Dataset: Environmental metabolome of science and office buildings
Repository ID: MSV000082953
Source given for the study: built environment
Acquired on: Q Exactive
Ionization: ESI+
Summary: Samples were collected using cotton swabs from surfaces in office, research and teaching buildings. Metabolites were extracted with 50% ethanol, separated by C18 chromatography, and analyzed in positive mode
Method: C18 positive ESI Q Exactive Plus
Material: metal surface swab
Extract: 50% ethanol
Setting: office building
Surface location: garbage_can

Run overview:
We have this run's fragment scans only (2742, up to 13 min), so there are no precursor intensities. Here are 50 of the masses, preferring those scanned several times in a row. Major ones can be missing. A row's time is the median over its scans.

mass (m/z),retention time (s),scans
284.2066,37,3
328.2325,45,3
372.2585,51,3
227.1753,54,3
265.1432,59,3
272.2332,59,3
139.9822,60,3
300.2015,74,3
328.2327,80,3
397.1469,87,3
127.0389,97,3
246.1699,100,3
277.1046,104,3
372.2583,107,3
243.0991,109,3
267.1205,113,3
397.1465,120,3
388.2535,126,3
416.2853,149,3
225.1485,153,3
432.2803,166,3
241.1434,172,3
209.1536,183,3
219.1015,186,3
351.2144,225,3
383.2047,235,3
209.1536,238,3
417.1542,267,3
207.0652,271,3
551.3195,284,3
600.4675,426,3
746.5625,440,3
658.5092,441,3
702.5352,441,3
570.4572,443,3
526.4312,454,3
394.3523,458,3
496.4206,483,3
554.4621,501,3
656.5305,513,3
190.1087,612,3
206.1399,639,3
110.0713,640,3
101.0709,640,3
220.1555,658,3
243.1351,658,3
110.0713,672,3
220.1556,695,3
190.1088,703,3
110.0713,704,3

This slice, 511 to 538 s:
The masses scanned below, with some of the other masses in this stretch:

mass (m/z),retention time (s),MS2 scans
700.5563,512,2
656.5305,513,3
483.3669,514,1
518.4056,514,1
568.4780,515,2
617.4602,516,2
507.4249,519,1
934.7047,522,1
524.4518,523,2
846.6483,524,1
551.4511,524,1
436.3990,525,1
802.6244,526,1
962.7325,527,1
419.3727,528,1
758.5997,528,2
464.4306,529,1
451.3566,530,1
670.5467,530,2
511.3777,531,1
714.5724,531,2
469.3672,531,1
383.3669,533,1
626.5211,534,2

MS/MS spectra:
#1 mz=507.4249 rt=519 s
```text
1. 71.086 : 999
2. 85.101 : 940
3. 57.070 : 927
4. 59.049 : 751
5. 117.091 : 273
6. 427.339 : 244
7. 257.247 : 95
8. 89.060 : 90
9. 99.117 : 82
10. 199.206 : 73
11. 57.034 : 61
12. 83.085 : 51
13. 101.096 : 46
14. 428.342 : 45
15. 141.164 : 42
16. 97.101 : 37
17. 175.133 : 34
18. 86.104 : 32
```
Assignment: Ion C28H59O7+, likely [M+H]+ of C28H58O7; structure open.
Peak assignments: 57.034: C3H5O+ | 57.070: C4H9+ | 59.049: C3H7O+ | 71.086: C5H11+ | 83.085: C6H11+ | 85.101: C6H13+ | 99.117: C7H15+ | 101.096: C6H13O+ | 117.091: C6H13O2+ | 141.164: C10H21+ | 199.206: C13H27O+ | 257.247: C16H33O2+
Candidates for C28H58O7 [M+H]+, with the chance of each: CCCCCCCCCCCCCOCC(C)OCC(C)OCC(C)OCCOCCOCCO (0.19) | CCCCCCCCCCCCOCC(C)OCC(C)OCC(C)OCC(C)OCCOCCO (0.16) | CCCCCCCCCCCCCCOCC(C)OCC(C)OCCOCCOCCOCCO (0.04) | not listed (0.61)

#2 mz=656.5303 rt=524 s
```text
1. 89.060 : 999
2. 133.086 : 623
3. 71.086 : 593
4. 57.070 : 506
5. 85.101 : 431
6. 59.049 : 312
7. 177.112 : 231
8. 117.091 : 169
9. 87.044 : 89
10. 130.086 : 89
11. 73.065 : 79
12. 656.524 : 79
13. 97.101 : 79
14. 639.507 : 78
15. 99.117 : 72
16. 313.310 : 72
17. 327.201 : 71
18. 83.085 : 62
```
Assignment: Ion formula C34H74NO10+; adduct and structure open.
Peak assignments: 57.070: C4H9+ | 59.049: C3H7O+ | 71.086: C5H11+ | 73.065: C4H9O+ | 83.085: C6H11+ | 85.101: C6H13+ | 87.044: C4H7O2+ | 97.101: C7H13+ | 99.117: C7H15+ | 117.091: C6H13O2+ | 313.310: C20H41O2+ | 327.201: C14H31O8+ | 656.524: C34H74NO10+ (precursor)

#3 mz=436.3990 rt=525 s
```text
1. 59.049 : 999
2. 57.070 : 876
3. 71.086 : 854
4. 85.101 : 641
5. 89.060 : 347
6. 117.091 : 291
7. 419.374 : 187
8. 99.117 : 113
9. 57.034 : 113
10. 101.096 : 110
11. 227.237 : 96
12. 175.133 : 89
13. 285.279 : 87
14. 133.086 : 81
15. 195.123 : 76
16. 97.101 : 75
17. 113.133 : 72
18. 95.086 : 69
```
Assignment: Tentatively CCCCCCCCCCCCOCC(C)OCC(C)OCC(C)OCC(C)O or a related isomer (C24H50O5, [M+NH4]+).
Peak assignments: 57.034: C3H5O+ | 57.070: C4H9+ | 59.049: C3H7O+ | 71.086: C5H11+ | 85.101: C6H13+ | 95.086: C7H11+ | 97.101: C7H13+ | 99.117: C7H15+ | 101.096: C6H13O+ | 113.133: C8H17+ | 117.091: C6H13O2+ | 175.133: C9H19O3+ | 195.123: C8H19O5+ | 227.237: C15H31O+ | 419.374: C24H51O5+

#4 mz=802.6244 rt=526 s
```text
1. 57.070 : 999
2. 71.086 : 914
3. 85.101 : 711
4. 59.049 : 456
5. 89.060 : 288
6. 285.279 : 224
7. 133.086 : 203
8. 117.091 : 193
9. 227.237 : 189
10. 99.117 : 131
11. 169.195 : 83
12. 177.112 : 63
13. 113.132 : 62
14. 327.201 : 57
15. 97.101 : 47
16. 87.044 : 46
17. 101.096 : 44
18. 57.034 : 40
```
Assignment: Ion C41H88NO13+, likely [M+NH4]+ of C41H84O13; structure open. Class: Organooxygen compounds.
Peak assignments: 57.070: C4H9+ | 59.049: C3H7O+ | 71.086: C5H11+ | 85.101: C6H13+ | 87.044: C4H7O2+ | 89.060: C4H9O2+ | 97.101: C7H13+ | 99.117: C7H15+ | 101.096: C6H13O+ | 113.132: C8H17+ | 117.091: C6H13O2+ | 133.086: C6H13O3+ | 169.195: C12H25+ | 177.112: C8H17O4+ | 227.237: C15H31O+ | 285.279: C18H37O2+ | 327.201: C14H31O8+
Candidates for C41H84O13 [M+NH4]+, with the chance of each: CCCCCCCCCCCCOCC(C)OCC(C)OCC(C)OCC(C)OCC(C)OCCOCCOCCOCCOCCOCCOCCO (in silico) (0.14) | not listed (0.86)

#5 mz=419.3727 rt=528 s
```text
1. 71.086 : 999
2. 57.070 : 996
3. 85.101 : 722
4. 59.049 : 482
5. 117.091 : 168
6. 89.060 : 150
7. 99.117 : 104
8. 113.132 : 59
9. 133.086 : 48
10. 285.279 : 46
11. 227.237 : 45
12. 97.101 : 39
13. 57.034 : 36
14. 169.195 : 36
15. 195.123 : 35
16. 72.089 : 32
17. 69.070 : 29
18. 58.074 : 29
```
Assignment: Comes out with scan 3, and together they fit one molecule, C24H50O5, as [M+NH4]+ there and [M+H]+ here. That would make the ion C24H51O5+.
Peak assignments: 57.070: C4H9+ | 59.049: C3H7O+ | 71.086: C5H11+ | 85.101: C6H13+ | 99.117: C7H15+ | 113.132: C8H17+ | 117.091: C6H13O2+ | 227.237: C15H31O+ | 285.279: C18H37O2+

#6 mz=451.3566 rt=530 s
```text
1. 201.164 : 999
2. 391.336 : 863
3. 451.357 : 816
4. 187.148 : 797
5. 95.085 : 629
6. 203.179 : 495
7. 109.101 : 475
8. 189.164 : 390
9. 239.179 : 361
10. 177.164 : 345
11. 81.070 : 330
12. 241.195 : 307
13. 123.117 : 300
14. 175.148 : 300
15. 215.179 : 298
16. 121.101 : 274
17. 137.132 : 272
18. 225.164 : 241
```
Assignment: Ion formula C31H47O2+; adduct and structure open.
Peak assignments: 81.070: C6H9+ | 95.085: C7H11+ | 109.101: C8H13+ | 121.101: C9H13+ | 123.117: C9H15+ | 137.132: C10H17+ | 175.148: C13H19+ | 177.164: C13H21+ | 187.148: C14H19+ | 189.164: C14H21+ | 201.164: C15H21+ | 203.179: C15H23+ | 215.179: C16H23+ | 225.164: C17H21+ | 239.179: C18H23+ | 241.195: C18H25+ | 391.336: C29H43+ | 451.357: C31H47O2+ (precursor)

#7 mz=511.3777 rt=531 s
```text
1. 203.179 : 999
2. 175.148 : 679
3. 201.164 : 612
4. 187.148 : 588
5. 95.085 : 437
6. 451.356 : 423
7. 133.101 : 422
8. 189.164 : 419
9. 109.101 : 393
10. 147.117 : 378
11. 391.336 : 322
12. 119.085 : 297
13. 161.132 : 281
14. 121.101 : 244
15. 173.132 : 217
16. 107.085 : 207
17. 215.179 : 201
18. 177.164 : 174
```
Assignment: Ion formula C33H51O4+; adduct and structure open. Class: Prenol lipids.
Peak assignments: 95.085: C7H11+ | 107.085: C8H11+ | 109.101: C8H13+ | 119.085: C9H11+ | 121.101: C9H13+ | 133.101: C10H13+ | 147.117: C11H15+ | 161.132: C12H17+ | 173.132: C13H17+ | 175.148: C13H19+ | 177.164: C13H21+ | 187.148: C14H19+ | 189.164: C14H21+ | 201.164: C15H21+ | 203.179: C15H23+ | 215.179: C16H23+ | 391.336: C29H43+ | 451.356: C31H47O2+

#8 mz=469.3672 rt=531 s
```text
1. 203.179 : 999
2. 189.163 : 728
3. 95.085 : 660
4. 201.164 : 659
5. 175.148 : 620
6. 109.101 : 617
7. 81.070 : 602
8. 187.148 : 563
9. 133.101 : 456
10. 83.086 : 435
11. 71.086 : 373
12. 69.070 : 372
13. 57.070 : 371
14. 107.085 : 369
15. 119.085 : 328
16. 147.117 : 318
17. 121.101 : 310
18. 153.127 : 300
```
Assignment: Ion C31H49O3+, likely [M+H]+ of C31H48O3; structure open.
Peak assignments: 57.070: C4H9+ | 69.070: C5H9+ | 71.086: C5H11+ | 81.070: C6H9+ | 83.086: C6H11+ | 95.085: C7H11+ | 107.085: C8H11+ | 109.101: C8H13+ | 119.085: C9H11+ | 121.101: C9H13+ | 133.101: C10H13+ | 147.117: C11H15+ | 153.127: C10H17O+ | 175.148: C13H19+ | 187.148: C14H19+ | 189.163: C14H21+ | 201.164: C15H21+ | 203.179: C15H23+

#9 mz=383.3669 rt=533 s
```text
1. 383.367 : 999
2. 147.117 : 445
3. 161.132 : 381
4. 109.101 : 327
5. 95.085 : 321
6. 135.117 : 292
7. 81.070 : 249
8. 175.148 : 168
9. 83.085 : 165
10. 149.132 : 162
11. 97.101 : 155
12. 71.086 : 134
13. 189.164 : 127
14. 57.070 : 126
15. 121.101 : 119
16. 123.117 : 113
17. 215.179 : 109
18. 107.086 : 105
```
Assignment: Ion formula C28H47+; adduct and structure open. Class: Steroids and steroid derivatives.
Peak assignments: 57.070: C4H9+ | 71.086: C5H11+ | 81.070: C6H9+ | 83.085: C6H11+ | 95.085: C7H11+ | 97.101: C7H13+ | 107.086: C8H11+ | 109.101: C8H13+ | 121.101: C9H13+ | 123.117: C9H15+ | 135.117: C10H15+ | 147.117: C11H15+ | 149.132: C11H17+ | 161.132: C12H17+ | 175.148: C13H19+ | 189.164: C14H21+ | 215.179: C16H23+ | 383.367: C28H47+ (precursor)

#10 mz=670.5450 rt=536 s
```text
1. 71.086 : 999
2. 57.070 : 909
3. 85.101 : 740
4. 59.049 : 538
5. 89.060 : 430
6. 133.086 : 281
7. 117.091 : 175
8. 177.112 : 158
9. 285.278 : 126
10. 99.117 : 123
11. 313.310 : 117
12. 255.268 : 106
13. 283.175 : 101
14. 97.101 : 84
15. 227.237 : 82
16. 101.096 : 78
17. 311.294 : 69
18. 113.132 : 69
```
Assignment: Ion C35H76NO10+, likely [M+NH4]+ of C35H72O10; structure open. Class: Organooxygen compounds.
Peak assignments: 57.070: C4H9+ | 59.049: C3H7O+ | 71.086: C5H11+ | 85.101: C6H13+ | 97.101: C7H13+ | 99.117: C7H15+ | 101.096: C6H13O+ | 113.132: C8H17+ | 117.091: C6H13O2+ | 227.237: C15H31O+ | 255.268: C17H35O+ | 283.175: C12H27O7+ | 285.278: C18H37O2+ | 311.294: C20H39O2+ | 313.310: C20H41O2+
Candidates for C35H72O10 [M+NH4]+, with the chance of each: CCCCCCCCCCCCOCC(C)OCC(C)OCC(C)OCC(C)OCC(C)OCCOCCOCCOCCO (0.49) | not listed (0.51)

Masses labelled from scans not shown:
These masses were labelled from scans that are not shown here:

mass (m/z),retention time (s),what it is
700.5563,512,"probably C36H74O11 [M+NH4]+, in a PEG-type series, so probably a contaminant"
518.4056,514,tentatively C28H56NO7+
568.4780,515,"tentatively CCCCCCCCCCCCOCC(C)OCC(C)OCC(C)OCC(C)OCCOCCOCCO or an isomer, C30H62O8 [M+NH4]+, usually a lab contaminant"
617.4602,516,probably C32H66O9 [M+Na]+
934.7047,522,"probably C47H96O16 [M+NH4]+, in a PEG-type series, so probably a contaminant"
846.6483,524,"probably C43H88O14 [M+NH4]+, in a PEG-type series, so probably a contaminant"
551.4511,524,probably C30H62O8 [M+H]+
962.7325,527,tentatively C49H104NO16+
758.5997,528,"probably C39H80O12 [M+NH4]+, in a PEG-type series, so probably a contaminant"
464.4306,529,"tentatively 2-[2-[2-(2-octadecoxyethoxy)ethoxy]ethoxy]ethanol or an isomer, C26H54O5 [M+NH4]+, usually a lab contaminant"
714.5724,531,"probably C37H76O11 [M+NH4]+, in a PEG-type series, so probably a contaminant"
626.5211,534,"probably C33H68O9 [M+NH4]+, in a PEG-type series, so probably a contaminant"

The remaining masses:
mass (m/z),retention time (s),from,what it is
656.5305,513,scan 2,"C34H74NO10+, in a PEG-type series, so probably a contaminant"
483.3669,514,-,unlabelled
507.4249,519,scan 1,probably C28H58O7 [M+H]+
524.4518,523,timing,probably [M+NH4]+ of the molecule that gives 507.4249 (C28H58O7)
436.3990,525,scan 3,"tentatively CCCCCCCCCCCCOCC(C)OCC(C)OCC(C)OCC(C)O or an isomer, C24H50O5 [M+NH4]+, usually a lab contaminant"
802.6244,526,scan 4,"probably C41H84O13 [M+NH4]+, in a PEG-type series, so probably a contaminant"
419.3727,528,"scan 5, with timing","probably [M+H]+ of the molecule that gives 436.3990 (tentatively CCCCCCCCCCCCOCC(C)OCC(C)OCC(C)OCC(C)O or an isomer), usually a lab contaminant"
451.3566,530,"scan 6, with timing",probably [M+H-H2O]+ of the molecule that gives 469.3672 (C31H48O3)
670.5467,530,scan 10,"probably C35H72O10 [M+NH4]+, in a PEG-type series, so probably a contaminant"
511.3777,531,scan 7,C33H51O4+
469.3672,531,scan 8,probably C31H48O3 [M+H]+
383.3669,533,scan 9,C28H47+

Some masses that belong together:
- At 519 s, 2 masses probably come from one molecule, C28H58O7: 507.4249 [M+H]+ and 524.4518 [M+NH4]+.
- At 525 s, 2 masses probably come from one molecule, tentatively CCCCCCCCCCCCOCC(C)OCC(C)OCC(C)OCC(C)O or an isomer (C24H50O5), usually a lab contaminant: 436.3990 [M+NH4]+ and 419.3727 [M+H]+.
- At 531 s, 2 masses probably come from one molecule, C31H48O3: 469.3672 [M+H]+ and 451.3566 [M+H-H2O]+.